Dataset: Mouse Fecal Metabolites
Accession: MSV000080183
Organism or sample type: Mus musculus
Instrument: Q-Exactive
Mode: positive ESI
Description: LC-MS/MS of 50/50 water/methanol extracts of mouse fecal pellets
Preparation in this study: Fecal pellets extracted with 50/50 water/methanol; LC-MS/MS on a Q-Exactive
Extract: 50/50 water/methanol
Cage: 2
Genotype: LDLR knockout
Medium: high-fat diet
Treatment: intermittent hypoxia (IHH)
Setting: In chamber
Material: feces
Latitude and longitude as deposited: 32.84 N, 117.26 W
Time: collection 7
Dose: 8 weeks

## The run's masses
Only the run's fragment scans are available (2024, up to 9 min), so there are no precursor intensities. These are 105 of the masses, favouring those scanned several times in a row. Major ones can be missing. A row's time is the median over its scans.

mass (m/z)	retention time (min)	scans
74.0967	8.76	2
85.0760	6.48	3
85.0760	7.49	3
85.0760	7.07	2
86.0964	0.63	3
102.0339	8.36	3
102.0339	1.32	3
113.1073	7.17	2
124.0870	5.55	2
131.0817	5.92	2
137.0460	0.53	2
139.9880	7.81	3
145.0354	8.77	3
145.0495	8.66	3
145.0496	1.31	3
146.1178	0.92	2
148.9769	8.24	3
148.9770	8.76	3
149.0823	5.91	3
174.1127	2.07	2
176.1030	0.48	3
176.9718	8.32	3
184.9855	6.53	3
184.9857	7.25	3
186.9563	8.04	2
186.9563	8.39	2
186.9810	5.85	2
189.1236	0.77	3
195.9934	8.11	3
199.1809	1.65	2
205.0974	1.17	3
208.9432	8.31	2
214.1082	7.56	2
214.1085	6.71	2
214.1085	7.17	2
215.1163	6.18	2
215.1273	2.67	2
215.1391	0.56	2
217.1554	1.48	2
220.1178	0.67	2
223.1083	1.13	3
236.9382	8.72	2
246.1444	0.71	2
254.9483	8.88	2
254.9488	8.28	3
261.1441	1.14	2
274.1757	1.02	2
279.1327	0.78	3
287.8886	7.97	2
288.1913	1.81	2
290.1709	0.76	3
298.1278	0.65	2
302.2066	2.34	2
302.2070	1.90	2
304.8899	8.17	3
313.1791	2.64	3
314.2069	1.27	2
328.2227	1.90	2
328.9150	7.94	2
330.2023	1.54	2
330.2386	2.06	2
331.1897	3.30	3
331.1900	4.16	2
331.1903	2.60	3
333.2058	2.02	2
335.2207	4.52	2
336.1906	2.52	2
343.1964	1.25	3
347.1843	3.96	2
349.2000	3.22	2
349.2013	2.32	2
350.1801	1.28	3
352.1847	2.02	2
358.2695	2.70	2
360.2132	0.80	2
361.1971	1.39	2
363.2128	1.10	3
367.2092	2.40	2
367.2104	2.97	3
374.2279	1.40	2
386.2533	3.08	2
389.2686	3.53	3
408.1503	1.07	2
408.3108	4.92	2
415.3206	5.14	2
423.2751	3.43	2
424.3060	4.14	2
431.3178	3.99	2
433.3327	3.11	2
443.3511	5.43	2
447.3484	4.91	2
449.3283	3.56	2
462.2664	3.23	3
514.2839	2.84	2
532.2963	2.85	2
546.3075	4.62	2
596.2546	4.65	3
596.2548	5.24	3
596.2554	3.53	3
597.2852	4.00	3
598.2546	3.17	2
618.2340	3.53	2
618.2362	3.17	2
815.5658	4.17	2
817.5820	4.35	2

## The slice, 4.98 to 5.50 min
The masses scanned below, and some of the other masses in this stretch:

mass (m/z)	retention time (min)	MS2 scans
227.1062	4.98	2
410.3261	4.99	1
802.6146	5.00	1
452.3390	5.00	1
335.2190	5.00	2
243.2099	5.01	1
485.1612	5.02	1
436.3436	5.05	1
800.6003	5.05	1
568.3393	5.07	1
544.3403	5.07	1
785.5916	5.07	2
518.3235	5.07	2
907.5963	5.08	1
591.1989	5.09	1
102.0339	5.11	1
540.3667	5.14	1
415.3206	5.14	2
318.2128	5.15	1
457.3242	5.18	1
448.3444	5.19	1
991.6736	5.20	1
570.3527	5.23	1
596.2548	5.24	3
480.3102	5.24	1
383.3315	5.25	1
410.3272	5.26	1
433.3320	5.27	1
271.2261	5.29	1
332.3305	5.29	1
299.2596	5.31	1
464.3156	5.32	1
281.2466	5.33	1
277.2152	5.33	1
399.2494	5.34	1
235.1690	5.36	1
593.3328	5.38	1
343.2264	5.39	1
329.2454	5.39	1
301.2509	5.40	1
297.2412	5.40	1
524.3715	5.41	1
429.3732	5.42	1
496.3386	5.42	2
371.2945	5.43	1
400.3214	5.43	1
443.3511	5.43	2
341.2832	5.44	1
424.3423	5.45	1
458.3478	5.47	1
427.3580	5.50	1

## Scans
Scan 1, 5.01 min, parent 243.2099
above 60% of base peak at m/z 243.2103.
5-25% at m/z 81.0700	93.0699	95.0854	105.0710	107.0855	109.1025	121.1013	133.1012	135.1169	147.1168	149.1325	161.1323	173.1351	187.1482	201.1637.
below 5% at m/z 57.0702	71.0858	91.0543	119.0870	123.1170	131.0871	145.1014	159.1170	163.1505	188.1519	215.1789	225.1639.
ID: Ion formula C18H27+; adduct and structure open.
Assigned peaks:
m/z 57.0702 C4H9+ (C14H18 lost)
m/z 71.0858 C5H11+ (C13H16 lost)
m/z 81.0700 C6H9+ (C12H18 lost)
m/z 91.0543 C7H7+ (C11H20 lost)
m/z 93.0699 C7H9+ (C11H18 lost)
m/z 95.0854 C7H11+ (C11H16 lost)
m/z 105.0710 C8H9+ (C10H18 lost)
m/z 107.0855 C8H11+ (C10H16 lost)
m/z 109.1025 C8H13+ (C10H14 lost)
m/z 121.1013 C9H13+ (C9H14 lost)
m/z 123.1170 C9H15+ (C9H12 lost)
m/z 133.1012 C10H13+ (C8H14 lost)
m/z 135.1169 C10H15+ (C8H12 lost)
m/z 145.1014 C11H13+ (C7H14 lost)
m/z 147.1168 C11H15+ (C7H12 lost)
m/z 149.1325 C11H17+ (C7H10 lost)
m/z 159.1170 C12H15+ (C6H12 lost)
m/z 161.1323 C12H17+ (C6H10 lost)
m/z 187.1482 C14H19+ (C4H8 lost)
m/z 201.1637 C15H21+ (C3H6 lost)
m/z 215.1789 C16H23+ (C2H4 lost)
m/z 243.2103 C18H27+ precursor

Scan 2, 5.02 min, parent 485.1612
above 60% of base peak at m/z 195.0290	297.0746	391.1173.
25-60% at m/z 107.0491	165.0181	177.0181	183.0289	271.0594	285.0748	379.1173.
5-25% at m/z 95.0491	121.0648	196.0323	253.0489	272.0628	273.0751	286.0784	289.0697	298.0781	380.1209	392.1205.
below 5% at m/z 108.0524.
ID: C29H25O7+; most likely C29H24O7 as [M+H]+. No structure assigned. Class: Diarylheptanoids.
Assigned peaks:
m/z 95.0491 C6H7O+
m/z 107.0491 C7H7O+
m/z 121.0648 C8H9O+
m/z 165.0181 C8H5O4+
m/z 177.0181 C9H5O4+
m/z 183.0289 C8H7O5+
m/z 195.0290 C9H7O5+
m/z 253.0489 C15H9O4+
m/z 271.0594 C15H11O5+
m/z 273.0751 C15H13O5+
m/z 285.0748 C16H13O5+
m/z 289.0697 C15H13O6+ (C14H12O lost)
m/z 297.0746 C17H13O5+ (C12H12O2 lost)
m/z 379.1173 C22H19O6+ (C7H6O lost)
m/z 391.1173 C23H19O6+ (C6H6O lost)

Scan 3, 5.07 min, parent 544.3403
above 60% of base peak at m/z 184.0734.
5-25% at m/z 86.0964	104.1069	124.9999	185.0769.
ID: Level 3: LPC 20:4 | C28H50NO7P | [M+H]+. Double-bond position and branching are not determined.
Assigned peaks:
m/z 86.0964 C5H12N+
m/z 104.1069 C5H14NO+
m/z 124.9999 C2H6O4P+
m/z 184.0734 C5H15NO4P+

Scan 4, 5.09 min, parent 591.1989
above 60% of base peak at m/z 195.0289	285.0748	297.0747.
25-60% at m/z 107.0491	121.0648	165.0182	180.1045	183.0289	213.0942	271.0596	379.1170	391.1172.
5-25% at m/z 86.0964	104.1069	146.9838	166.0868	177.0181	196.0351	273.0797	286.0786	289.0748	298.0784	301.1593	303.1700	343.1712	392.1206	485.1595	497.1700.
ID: C36H31O8+; most likely C36H30O8 as [M+H]+. No structure assigned. Class: Diarylheptanoids.
Assigned peaks:
m/z 107.0491 C7H7O+
m/z 121.0648 C8H9O+
m/z 165.0182 C8H5O4+
m/z 177.0181 C9H5O4+
m/z 183.0289 C8H7O5+
m/z 195.0289 C9H7O5+
m/z 271.0596 C15H11O5+
m/z 285.0748 C16H13O5+
m/z 297.0747 C17H13O5+
m/z 301.1593 C22H21O+
m/z 343.1712 C24H23O2+
m/z 379.1170 C22H19O6+
m/z 391.1172 C23H19O6+
m/z 485.1595 C29H25O7+ (C7H6O lost)

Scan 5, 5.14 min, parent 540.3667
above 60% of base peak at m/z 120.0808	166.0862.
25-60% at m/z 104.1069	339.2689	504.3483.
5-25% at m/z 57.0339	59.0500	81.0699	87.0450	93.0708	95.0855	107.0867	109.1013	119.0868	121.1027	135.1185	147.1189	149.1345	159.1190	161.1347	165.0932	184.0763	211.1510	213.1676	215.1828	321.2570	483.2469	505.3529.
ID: [M+H]+ of C33H49NO5. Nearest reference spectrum Phenylalanine conjugated chenodeoxycholic acid, CC(CCC(=O)NC(Cc1ccccc1)C(=O)O)C1CCC2C3C(O)CC4CC(O)CCC4(C)C3CCC12C; the fit is partial, so an isomer is as likely. Ambiguous: Phe-HDCA (CC(CCC(=O)NC(Cc1ccccc1)C(=O)O)C1CCC2C3CC(O)C4CC(O)CCC4(C)C3CCC12C) fits too. Belongs to Lipids and lipid-like molecules / Steroids and steroid derivatives.
Assigned peaks:
m/z 81.0699 C6H9+
m/z 93.0708 C7H9+
m/z 95.0855 C7H11+
m/z 104.1069 C5H14NO+
m/z 107.0867 C8H11+
m/z 109.1013 C8H13+
m/z 119.0868 C9H11+
m/z 120.0808 C8H10N+
m/z 166.0862 C9H12NO2+
m/z 321.2570 C24H33+
m/z 339.2689 C24H35O+
m/z 504.3483 C33H46NO3+ (2 H2O lost)

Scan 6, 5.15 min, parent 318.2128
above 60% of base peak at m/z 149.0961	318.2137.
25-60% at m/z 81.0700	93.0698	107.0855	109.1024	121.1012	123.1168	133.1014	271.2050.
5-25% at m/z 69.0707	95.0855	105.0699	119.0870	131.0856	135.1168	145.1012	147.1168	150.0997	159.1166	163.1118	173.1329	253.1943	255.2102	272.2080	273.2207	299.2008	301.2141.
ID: Tentative composition C20H29O3+. The selected precursor is its M+1 isotope peak.

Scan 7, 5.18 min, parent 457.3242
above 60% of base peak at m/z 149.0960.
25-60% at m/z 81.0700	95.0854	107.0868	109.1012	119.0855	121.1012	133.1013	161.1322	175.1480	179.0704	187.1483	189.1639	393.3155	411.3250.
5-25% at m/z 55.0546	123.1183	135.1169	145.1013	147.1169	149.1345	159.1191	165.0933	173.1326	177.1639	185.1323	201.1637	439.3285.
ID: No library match. No confident formula. Small ions: 173.1326 C13H17+, 161.1322 C12H17+, 147.1169 C11H15+, 145.1013 C11H13+, 135.1169 C10H15+, 133.1013 C10H13+, 121.1012 C9H13+, 119.0855 C9H11+, 109.1012 C8H13+, 107.0868 C8H11+, 95.0854 C7H11+, 81.0700 C6H9+, 55.0546 C4H7+.

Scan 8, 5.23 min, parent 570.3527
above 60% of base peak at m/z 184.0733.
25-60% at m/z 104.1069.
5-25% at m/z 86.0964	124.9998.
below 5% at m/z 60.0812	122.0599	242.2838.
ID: LPC 22:5, C30H52NO7P, [M+H]+; lysophosphatidylcholine by its class-specific fragments. Double-bond position and branching are not determined.
Assigned peaks:
m/z 60.0812 C3H10N+
m/z 86.0964 C5H12N+
m/z 104.1069 C5H14NO+
m/z 122.0599 C7H8NO+
m/z 124.9998 C2H6O4P+
m/z 184.0733 C5H15NO4P+
m/z 242.2838 C16H36N+

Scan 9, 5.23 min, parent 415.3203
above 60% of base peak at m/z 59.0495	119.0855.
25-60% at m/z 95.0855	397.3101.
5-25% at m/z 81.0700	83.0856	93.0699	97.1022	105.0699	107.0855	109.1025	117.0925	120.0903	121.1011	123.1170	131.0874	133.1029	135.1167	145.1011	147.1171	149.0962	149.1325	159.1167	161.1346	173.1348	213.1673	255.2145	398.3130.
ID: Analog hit: 24-oxocholesterol (LMST01010133) | CC(C)C(=O)CCC(C)C1CCC2C3CC=C4CC(O)CCC4(C)C3CCC12C | [M+H-H2O]+ | delta +31.9898 | +O2. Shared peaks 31, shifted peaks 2. That gives C27H43O3+. The link is tentative.
Assigned peaks:
m/z 81.0700 C6H9+
m/z 83.0856 C6H11+
m/z 93.0699 C7H9+
m/z 95.0855 C7H11+
m/z 105.0699 C8H9+
m/z 107.0855 C8H11+
m/z 109.1025 C8H13+
m/z 119.0855 C9H11+
m/z 121.1011 C9H13+
m/z 123.1170 C9H15+
m/z 135.1167 C10H15+
m/z 145.1011 C11H13+
m/z 147.1171 C11H15+
m/z 149.1325 C11H17+
m/z 159.1167 C12H15+
m/z 397.3101 C27H41O2+ (H2O lost)

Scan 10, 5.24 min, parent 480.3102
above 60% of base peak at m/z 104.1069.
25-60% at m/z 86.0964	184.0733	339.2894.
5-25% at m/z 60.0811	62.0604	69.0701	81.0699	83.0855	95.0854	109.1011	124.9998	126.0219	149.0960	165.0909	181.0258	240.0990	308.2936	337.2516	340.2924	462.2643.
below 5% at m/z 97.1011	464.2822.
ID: Ion formula C23H47NO7P+; adduct and structure open. Class: Glycerophospholipids.
Assigned peaks:
m/z 60.0811 C3H10N+
m/z 62.0604 C2H8NO+
m/z 69.0701 C5H9+
m/z 81.0699 C6H9+
m/z 83.0855 C6H11+
m/z 86.0964 C5H12N+
m/z 95.0854 C7H11+
m/z 97.1011 C7H13+
m/z 104.1069 C5H14NO+
m/z 109.1011 C8H13+
m/z 124.9998 C2H6O4P+
m/z 149.0960 C10H13O+
m/z 165.0909 C10H13O2+
m/z 181.0258 C5H10O5P+
m/z 184.0733 C5H15NO4P+
m/z 240.0990 C8H19NO5P+
m/z 308.2936 C20H38NO+ (C3H9O6P lost)
m/z 337.2516 C17H38O4P+ (C6H9NO3 lost)
m/z 339.2894 C21H39O3+ (C2H8NO4P lost)

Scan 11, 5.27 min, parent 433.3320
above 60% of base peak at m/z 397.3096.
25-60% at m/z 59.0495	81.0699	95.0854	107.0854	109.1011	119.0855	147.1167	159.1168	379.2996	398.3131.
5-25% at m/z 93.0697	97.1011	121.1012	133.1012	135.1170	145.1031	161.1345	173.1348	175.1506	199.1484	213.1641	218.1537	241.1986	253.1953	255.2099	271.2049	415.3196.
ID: Ion formula C27H45O4+; adduct and structure open. Class: Steroids and steroid derivatives.
Assigned peaks:
m/z 59.0495 C3H7O+
m/z 81.0699 C6H9+
m/z 93.0697 C7H9+
m/z 95.0854 C7H11+
m/z 97.1011 C7H13+
m/z 107.0854 C8H11+
m/z 109.1011 C8H13+
m/z 119.0855 C9H11+
m/z 121.1012 C9H13+
m/z 133.1012 C10H13+
m/z 135.1170 C10H15+
m/z 147.1167 C11H15+
m/z 159.1168 C12H15+
m/z 199.1484 C15H19+
m/z 213.1641 C16H21+
m/z 255.2099 C19H27+ (C8H18O4 lost)
m/z 271.2049 C19H27O+ (C8H18O3 lost)
m/z 379.2996 C27H39O+ (3 H2O lost)
m/z 397.3096 C27H41O2+ (2 H2O lost)
m/z 415.3196 C27H43O3+ (H2O lost)

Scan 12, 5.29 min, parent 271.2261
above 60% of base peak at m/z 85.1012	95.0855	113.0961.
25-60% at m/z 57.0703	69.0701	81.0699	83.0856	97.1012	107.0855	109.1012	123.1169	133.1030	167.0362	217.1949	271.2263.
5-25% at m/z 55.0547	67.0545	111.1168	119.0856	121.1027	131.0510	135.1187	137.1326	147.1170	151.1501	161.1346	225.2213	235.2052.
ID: C16H31O3+; most likely C16H30O3 as [M+H]+. No structure assigned.
Assigned peaks:
m/z 55.0547 C4H7+
m/z 57.0703 C4H9+
m/z 67.0545 C5H7+
m/z 69.0701 C5H9+
m/z 81.0699 C6H9+ (C10H22O3 lost)
m/z 83.0856 C6H11+ (C10H20O3 lost)
m/z 85.1012 C6H13+ (C10H18O3 lost)
m/z 95.0855 C7H11+ (C9H20O3 lost)
m/z 97.1012 C7H13+ (C9H18O3 lost)
m/z 107.0855 C8H11+
m/z 109.1012 C8H13+ (C8H18O3 lost)
m/z 111.1168 C8H15+ (C8H16O3 lost)
m/z 113.0961 C7H13O+ (C9H18O2 lost)
m/z 119.0856 C9H11+
m/z 123.1169 C9H15+ (C7H16O3 lost)
m/z 137.1326 C10H17+ (C6H14O3 lost)
m/z 147.1170 C11H15+
m/z 217.1949 C16H25+ (3 H2O lost)
m/z 225.2213 C15H29O+ (CH2O2 lost)
m/z 235.2052 C16H27O+ (2 H2O lost)
m/z 271.2263 C16H31O3+ precursor

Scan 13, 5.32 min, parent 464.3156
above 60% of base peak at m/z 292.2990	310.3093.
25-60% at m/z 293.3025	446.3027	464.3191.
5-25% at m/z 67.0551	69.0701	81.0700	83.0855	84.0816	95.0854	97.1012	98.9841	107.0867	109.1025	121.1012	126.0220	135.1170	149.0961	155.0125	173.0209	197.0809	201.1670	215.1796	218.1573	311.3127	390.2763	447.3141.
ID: Level 3: C23H46NO6P | [M+H]+ | LPE O-18:2 or isomer. Double-bond position and branching are not determined. Class: ether lysophosphatidylethanolamine.
Assigned peaks:
m/z 81.0700 C6H9+
m/z 83.0855 C6H11+
m/z 84.0816 C5H10N+
m/z 95.0854 C7H11+
m/z 97.1012 C7H13+
m/z 98.9841 H4O4P+
m/z 107.0867 C8H11+
m/z 109.1025 C8H13+
m/z 121.1012 C9H13+
m/z 135.1170 C10H15+
m/z 173.0209 C3H10O6P+
m/z 292.2990 C20H38N+ (C3H9O6P lost)
m/z 310.3093 C20H40NO+ (C3H7O5P lost)
m/z 390.2763 C20H41NO4P+ (C3H6O2 lost)
m/z 446.3027 C23H45NO5P+ (H2O lost)
m/z 464.3191 C23H47NO6P+ precursor

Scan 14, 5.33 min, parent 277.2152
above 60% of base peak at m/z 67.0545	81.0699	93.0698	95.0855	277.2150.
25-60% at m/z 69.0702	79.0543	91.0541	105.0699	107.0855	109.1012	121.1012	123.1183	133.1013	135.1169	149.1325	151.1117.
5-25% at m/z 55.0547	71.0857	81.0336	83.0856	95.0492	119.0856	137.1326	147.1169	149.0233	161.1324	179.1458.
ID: Ion formula C18H29O2+; adduct and structure open. Class: Fatty Acyls.
Assigned peaks:
m/z 55.0547 C4H7+
m/z 67.0545 C5H7+
m/z 69.0702 C5H9+
m/z 71.0857 C5H11+
m/z 79.0543 C6H7+ (C12H22O2 lost)
m/z 81.0336 C5H5O+ (C13H24O lost)
m/z 81.0699 C6H9+ (C12H20O2 lost)
m/z 83.0856 C6H11+ (C12H18O2 lost)
m/z 91.0541 C7H7+ (C11H22O2 lost)
m/z 93.0698 C7H9+ (C11H20O2 lost)
m/z 95.0492 C6H7O+ (C12H22O lost)
m/z 95.0855 C7H11+ (C11H18O2 lost)
m/z 105.0699 C8H9+ (C10H20O2 lost)
m/z 107.0855 C8H11+ (C10H18O2 lost)
m/z 109.1012 C8H13+ (C10H16O2 lost)
m/z 119.0856 C9H11+ (C9H18O2 lost)
m/z 121.1012 C9H13+ (C9H16O2 lost)
m/z 133.1013 C10H13+ (C8H16O2 lost)
m/z 135.1169 C10H15+ (C8H14O2 lost)
m/z 137.1326 C10H17+ (C8H12O2 lost)
m/z 147.1169 C11H15+ (C7H14O2 lost)
m/z 149.1325 C11H17+ (C7H12O2 lost)
m/z 151.1117 C10H15O+ (C8H14O lost)
m/z 161.1324 C12H17+ (C6H12O2 lost)
m/z 277.2150 C18H29O2+ precursor

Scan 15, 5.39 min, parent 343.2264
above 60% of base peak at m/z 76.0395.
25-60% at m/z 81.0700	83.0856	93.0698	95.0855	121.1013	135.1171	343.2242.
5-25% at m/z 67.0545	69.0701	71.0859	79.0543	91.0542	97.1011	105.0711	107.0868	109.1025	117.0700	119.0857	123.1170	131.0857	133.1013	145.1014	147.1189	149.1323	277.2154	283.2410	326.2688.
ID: Ion formula C22H31O3+; adduct and structure open.
Assigned peaks:
m/z 67.0545 C5H7+
m/z 69.0701 C5H9+
m/z 71.0859 C5H11+
m/z 79.0543 C6H7+
m/z 81.0700 C6H9+
m/z 83.0856 C6H11+
m/z 91.0542 C7H7+
m/z 93.0698 C7H9+
m/z 95.0855 C7H11+
m/z 97.1011 C7H13+
m/z 105.0711 C8H9+
m/z 107.0868 C8H11+
m/z 109.1025 C8H13+
m/z 117.0700 C9H9+
m/z 119.0857 C9H11+
m/z 121.1013 C9H13+
m/z 123.1170 C9H15+
m/z 131.0857 C10H11+
m/z 133.1013 C10H13+
m/z 135.1171 C10H15+
m/z 145.1014 C11H13+ (C11H18O3 lost)
m/z 149.1323 C11H17+ (C11H14O3 lost)
m/z 277.2154 C18H29O2+ (C4H2O lost)
m/z 343.2242 C22H31O3+ precursor

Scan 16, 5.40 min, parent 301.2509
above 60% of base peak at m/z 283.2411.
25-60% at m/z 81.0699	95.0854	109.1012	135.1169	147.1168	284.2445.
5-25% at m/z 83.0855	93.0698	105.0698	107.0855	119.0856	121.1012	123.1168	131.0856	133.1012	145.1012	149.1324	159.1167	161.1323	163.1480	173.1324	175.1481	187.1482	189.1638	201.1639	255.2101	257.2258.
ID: Ion formula C21H33O+; adduct and structure open. Class: Steroids and steroid derivatives.
Assigned peaks:
m/z 81.0699 C6H9+
m/z 83.0855 C6H11+
m/z 93.0698 C7H9+
m/z 95.0854 C7H11+
m/z 105.0698 C8H9+ (C13H24O lost)
m/z 107.0855 C8H11+ (C13H22O lost)
m/z 109.1012 C8H13+ (C13H20O lost)
m/z 119.0856 C9H11+ (C12H22O lost)
m/z 121.1012 C9H13+ (C12H20O lost)
m/z 123.1168 C9H15+ (C12H18O lost)
m/z 131.0856 C10H11+ (C11H22O lost)
m/z 133.1012 C10H13+ (C11H20O lost)
m/z 135.1169 C10H15+ (C11H18O lost)
m/z 145.1012 C11H13+ (C10H20O lost)
m/z 147.1168 C11H15+ (C10H18O lost)
m/z 149.1324 C11H17+ (C10H16O lost)
m/z 159.1167 C12H15+ (C9H18O lost)
m/z 161.1323 C12H17+ (C9H16O lost)
m/z 163.1480 C12H19+ (C9H14O lost)
m/z 173.1324 C13H17+ (C8H16O lost)
m/z 175.1481 C13H19+ (C8H14O lost)
m/z 187.1482 C14H19+ (C7H14O lost)
m/z 189.1638 C14H21+ (C7H12O lost)
m/z 201.1639 C15H21+ (C6H12O lost)
m/z 255.2101 C19H27+ (C2H6O lost)
m/z 257.2258 C19H29+ (C2H4O lost)
m/z 283.2411 C21H31+ (H2O lost)

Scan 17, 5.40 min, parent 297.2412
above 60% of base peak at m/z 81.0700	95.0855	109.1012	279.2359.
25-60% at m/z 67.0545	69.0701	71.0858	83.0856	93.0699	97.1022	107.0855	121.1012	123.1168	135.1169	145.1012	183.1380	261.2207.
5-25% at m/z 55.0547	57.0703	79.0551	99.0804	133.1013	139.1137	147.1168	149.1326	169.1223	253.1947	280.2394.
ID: Tentatively the lipid FA 18:1;O2 (C18H34O4, [M+H-H2O]+).
Assigned peaks:
m/z 55.0547 C4H7+
m/z 57.0703 C4H9+
m/z 67.0545 C5H7+
m/z 69.0701 C5H9+
m/z 71.0858 C5H11+
m/z 79.0551 C6H7+
m/z 81.0700 C6H9+
m/z 83.0856 C6H11+
m/z 93.0699 C7H9+
m/z 95.0855 C7H11+
m/z 97.1022 C7H13+
m/z 99.0804 C6H11O+ (C12H22O2 lost)
m/z 107.0855 C8H11+ (C10H22O3 lost)
m/z 109.1012 C8H13+ (C10H20O3 lost)
m/z 121.1012 C9H13+ (C9H20O3 lost)
m/z 123.1168 C9H15+ (C9H18O3 lost)
m/z 133.1013 C10H13+
m/z 135.1169 C10H15+ (C8H18O3 lost)
m/z 145.1012 C11H13+
m/z 147.1168 C11H15+
m/z 149.1326 C11H17+ (C7H16O3 lost)
m/z 169.1223 C10H17O2+ (C8H16O lost)
m/z 183.1380 C11H19O2+ (C7H14O lost)
m/z 261.2207 C18H29O+ (2 H2O lost)

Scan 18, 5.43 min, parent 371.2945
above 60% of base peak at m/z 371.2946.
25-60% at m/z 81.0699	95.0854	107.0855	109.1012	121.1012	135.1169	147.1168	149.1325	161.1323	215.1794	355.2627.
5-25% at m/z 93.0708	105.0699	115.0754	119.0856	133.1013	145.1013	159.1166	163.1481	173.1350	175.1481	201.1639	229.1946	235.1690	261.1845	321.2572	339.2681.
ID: Ion formula C25H39O2+; adduct and structure open. Class: Steroids and steroid derivatives.
Assigned peaks:
m/z 81.0699 C6H9+
m/z 93.0708 C7H9+
m/z 95.0854 C7H11+
m/z 105.0699 C8H9+
m/z 107.0855 C8H11+
m/z 109.1012 C8H13+
m/z 115.0754 C6H11O2+
m/z 119.0856 C9H11+
m/z 121.1012 C9H13+
m/z 133.1013 C10H13+
m/z 135.1169 C10H15+
m/z 145.1013 C11H13+
m/z 147.1168 C11H15+
m/z 149.1325 C11H17+
m/z 159.1166 C12H15+
m/z 161.1323 C12H17+
m/z 163.1481 C12H19+
m/z 175.1481 C13H19+ (C12H20O2 lost)
m/z 201.1639 C15H21+ (C10H18O2 lost)
m/z 215.1794 C16H23+ (C9H16O2 lost)
m/z 229.1946 C17H25+ (C8H14O2 lost)
m/z 235.1690 C15H23O2+ (C10H16 lost)
m/z 261.1845 C17H25O2+ (C8H14 lost)
m/z 321.2572 C24H33+
m/z 339.2681 C24H35O+ (CH4O lost)
m/z 355.2627 C24H35O2+ (CH4 lost)
m/z 371.2946 C25H39O2+ precursor

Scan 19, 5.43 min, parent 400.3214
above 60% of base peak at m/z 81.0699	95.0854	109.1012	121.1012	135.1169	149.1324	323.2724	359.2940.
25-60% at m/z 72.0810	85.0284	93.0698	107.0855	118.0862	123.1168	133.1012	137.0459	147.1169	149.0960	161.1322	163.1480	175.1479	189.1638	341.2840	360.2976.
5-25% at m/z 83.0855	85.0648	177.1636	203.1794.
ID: Tentative composition C26H42NO2+.
Assigned peaks:
m/z 72.0810 C4H10N+
m/z 81.0699 C6H9+
m/z 83.0855 C6H11+
m/z 85.0284 C4H5O2+
m/z 85.0648 C5H9O+
m/z 93.0698 C7H9+
m/z 95.0854 C7H11+
m/z 107.0855 C8H11+
m/z 109.1012 C8H13+
m/z 118.0862 C5H12NO2+
m/z 121.1012 C9H13+
m/z 123.1168 C9H15+
m/z 133.1012 C10H13+
m/z 135.1169 C10H15+
m/z 147.1169 C11H15+
m/z 149.0960 C10H13O+
m/z 149.1324 C11H17+
m/z 161.1322 C12H17+
m/z 163.1480 C12H19+
m/z 175.1479 C13H19+
m/z 177.1636 C13H21+
m/z 189.1638 C14H21+
m/z 203.1794 C15H23+ (C11H19NO2 lost)
m/z 323.2724 C24H35+ (C2H7NO2 lost)
m/z 341.2840 C24H37O+ (C2H5NO lost)
m/z 359.2940 C24H39O2+ (C2H3N lost)

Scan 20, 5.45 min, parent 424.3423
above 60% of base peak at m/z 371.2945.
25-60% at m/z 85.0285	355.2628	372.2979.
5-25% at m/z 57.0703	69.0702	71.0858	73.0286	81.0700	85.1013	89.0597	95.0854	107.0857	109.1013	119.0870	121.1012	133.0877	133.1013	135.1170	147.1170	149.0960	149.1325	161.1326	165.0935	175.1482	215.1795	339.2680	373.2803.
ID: Likely Methyl Deoxycholate, COC(=O)CCC(C)C1CCC2C3CCC4CC(O)CCC4(C)C3CC(O)C12C or a close isomer (C25H42O4, [M+NH4]+). Class: Steroids and steroid derivatives.
Assigned peaks:
m/z 57.0703 C4H9+
m/z 69.0702 C5H9+
m/z 71.0858 C5H11+
m/z 73.0286 C3H5O2+
m/z 81.0700 C6H9+
m/z 85.0285 C4H5O2+
m/z 85.1013 C6H13+
m/z 95.0854 C7H11+
m/z 107.0857 C8H11+
m/z 109.1013 C8H13+
m/z 121.1012 C9H13+
m/z 133.1013 C10H13+
m/z 135.1170 C10H15+
m/z 147.1170 C11H15+
m/z 149.0960 C10H13O+
m/z 149.1325 C11H17+
m/z 161.1326 C12H17+
m/z 175.1482 C13H19+
m/z 215.1795 C16H23+
m/z 339.2680 C24H35O+
m/z 371.2945 C25H39O2+ (2 H2O + NH3 lost)
Chance of each structure for C25H42O4 [M+NH4]+:
Methyl Deoxycholate, COC(=O)CCC(C)C1CCC2C3CCC4CC(O)CCC4(C)C3CC(O)C12C, p=0.24
COC(=O)CCC(C)C1CCC2C3C(O)CC4CC(O)CCC4(C)C3CCC12C, p=0.06
COC(=O)CCC(C)C1CCC2C3CC(O)C4CC(O)CCC4(C)C3CCC12C, p=0.05
other, p=0.65

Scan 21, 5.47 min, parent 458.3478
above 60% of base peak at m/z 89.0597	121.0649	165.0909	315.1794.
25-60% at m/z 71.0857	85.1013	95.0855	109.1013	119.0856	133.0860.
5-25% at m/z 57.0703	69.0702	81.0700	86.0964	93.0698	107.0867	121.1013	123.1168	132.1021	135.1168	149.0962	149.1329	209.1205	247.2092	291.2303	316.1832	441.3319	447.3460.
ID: Ion formula C25H48NO6+; adduct and structure open.
Assigned peaks:
m/z 57.0703 C4H9+
m/z 69.0702 C5H9+
m/z 71.0857 C5H11+
m/z 81.0700 C6H9+
m/z 85.1013 C6H13+
m/z 93.0698 C7H9+
m/z 95.0855 C7H11+
m/z 107.0867 C8H11+
m/z 109.1013 C8H13+
m/z 119.0856 C9H11+
m/z 121.0649 C8H9O+
m/z 121.1013 C9H13+
m/z 123.1168 C9H15+
m/z 135.1168 C10H15+
m/z 149.0962 C10H13O+
m/z 149.1329 C11H17+
m/z 165.0909 C10H13O2+
m/z 315.1794 C16H27O6+ (C9H21N lost)

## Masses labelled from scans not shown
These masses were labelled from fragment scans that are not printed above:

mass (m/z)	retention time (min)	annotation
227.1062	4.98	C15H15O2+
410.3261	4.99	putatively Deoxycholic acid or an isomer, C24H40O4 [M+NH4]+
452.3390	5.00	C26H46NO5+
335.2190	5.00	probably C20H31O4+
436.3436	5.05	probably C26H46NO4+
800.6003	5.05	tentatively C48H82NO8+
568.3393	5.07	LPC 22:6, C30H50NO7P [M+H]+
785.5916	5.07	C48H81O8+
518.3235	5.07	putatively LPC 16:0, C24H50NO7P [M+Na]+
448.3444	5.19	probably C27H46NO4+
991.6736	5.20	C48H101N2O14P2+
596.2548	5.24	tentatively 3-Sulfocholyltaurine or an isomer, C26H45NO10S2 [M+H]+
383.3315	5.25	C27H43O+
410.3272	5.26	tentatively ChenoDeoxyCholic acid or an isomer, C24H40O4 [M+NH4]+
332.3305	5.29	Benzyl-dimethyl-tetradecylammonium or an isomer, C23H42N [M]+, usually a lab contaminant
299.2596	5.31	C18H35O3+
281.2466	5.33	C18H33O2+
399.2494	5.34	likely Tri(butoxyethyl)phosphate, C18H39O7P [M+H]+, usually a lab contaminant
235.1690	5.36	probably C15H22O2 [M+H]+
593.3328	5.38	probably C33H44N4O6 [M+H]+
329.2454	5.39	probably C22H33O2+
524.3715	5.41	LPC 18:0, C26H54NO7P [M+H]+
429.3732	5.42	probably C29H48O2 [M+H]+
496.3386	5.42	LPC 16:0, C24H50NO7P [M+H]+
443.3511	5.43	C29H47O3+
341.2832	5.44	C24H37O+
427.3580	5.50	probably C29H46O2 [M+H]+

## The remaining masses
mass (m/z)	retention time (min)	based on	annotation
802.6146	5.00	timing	probably [2M+NH4]+ of the molecule that gives 410.3261 (putatively Deoxycholic acid or an isomer)
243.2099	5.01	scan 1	C18H27+
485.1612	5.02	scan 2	probably C29H24O7 [M+H]+
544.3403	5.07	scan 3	LPC 20:4, C28H50NO7P [M+H]+
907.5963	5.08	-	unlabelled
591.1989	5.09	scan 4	probably C36H30O8 [M+H]+
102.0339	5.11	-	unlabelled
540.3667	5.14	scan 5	tentatively Phenylalanine conjugated chenodeoxycholic acid or an isomer, C33H49NO5 [M+H]+
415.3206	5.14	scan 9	C27H43O3+
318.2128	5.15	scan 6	perhaps an isotope peak of C20H29O3+
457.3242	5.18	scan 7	unlabelled
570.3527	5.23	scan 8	LPC 22:5, C30H52NO7P [M+H]+
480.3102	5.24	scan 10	C23H47NO7P+
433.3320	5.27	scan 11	C27H45O4+
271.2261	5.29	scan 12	probably C16H30O3 [M+H]+
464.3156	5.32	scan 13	tentatively LPE O-18:2 or an isomer, C23H46NO6P [M+H]+
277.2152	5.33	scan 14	C18H29O2+
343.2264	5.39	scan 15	C22H31O3+
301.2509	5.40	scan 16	C21H33O+
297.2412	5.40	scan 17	tentatively FA 18:1;O2, C18H34O4 [M+H-H2O]+
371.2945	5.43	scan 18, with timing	probably [M+H-2H2O]+ of the molecule that gives 424.3423 (likely Methyl Deoxycholate or an isomer)
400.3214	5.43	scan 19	tentatively C26H42NO2+
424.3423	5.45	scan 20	likely Methyl Deoxycholate or an isomer, C25H42O4 [M+NH4]+
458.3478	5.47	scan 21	C25H48NO6+

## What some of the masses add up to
- At 4.99 min, 2 masses probably come from one molecule, putatively Deoxycholic acid or an isomer (C24H40O4): 410.3261 [M+NH4]+ and 802.6146 [2M+NH4]+.
- At 5.45 min, 2 masses probably come from one molecule, likely Methyl Deoxycholate or an isomer (C25H42O4): 424.3423 [M+NH4]+ and 371.2945 [M+H-2H2O]+.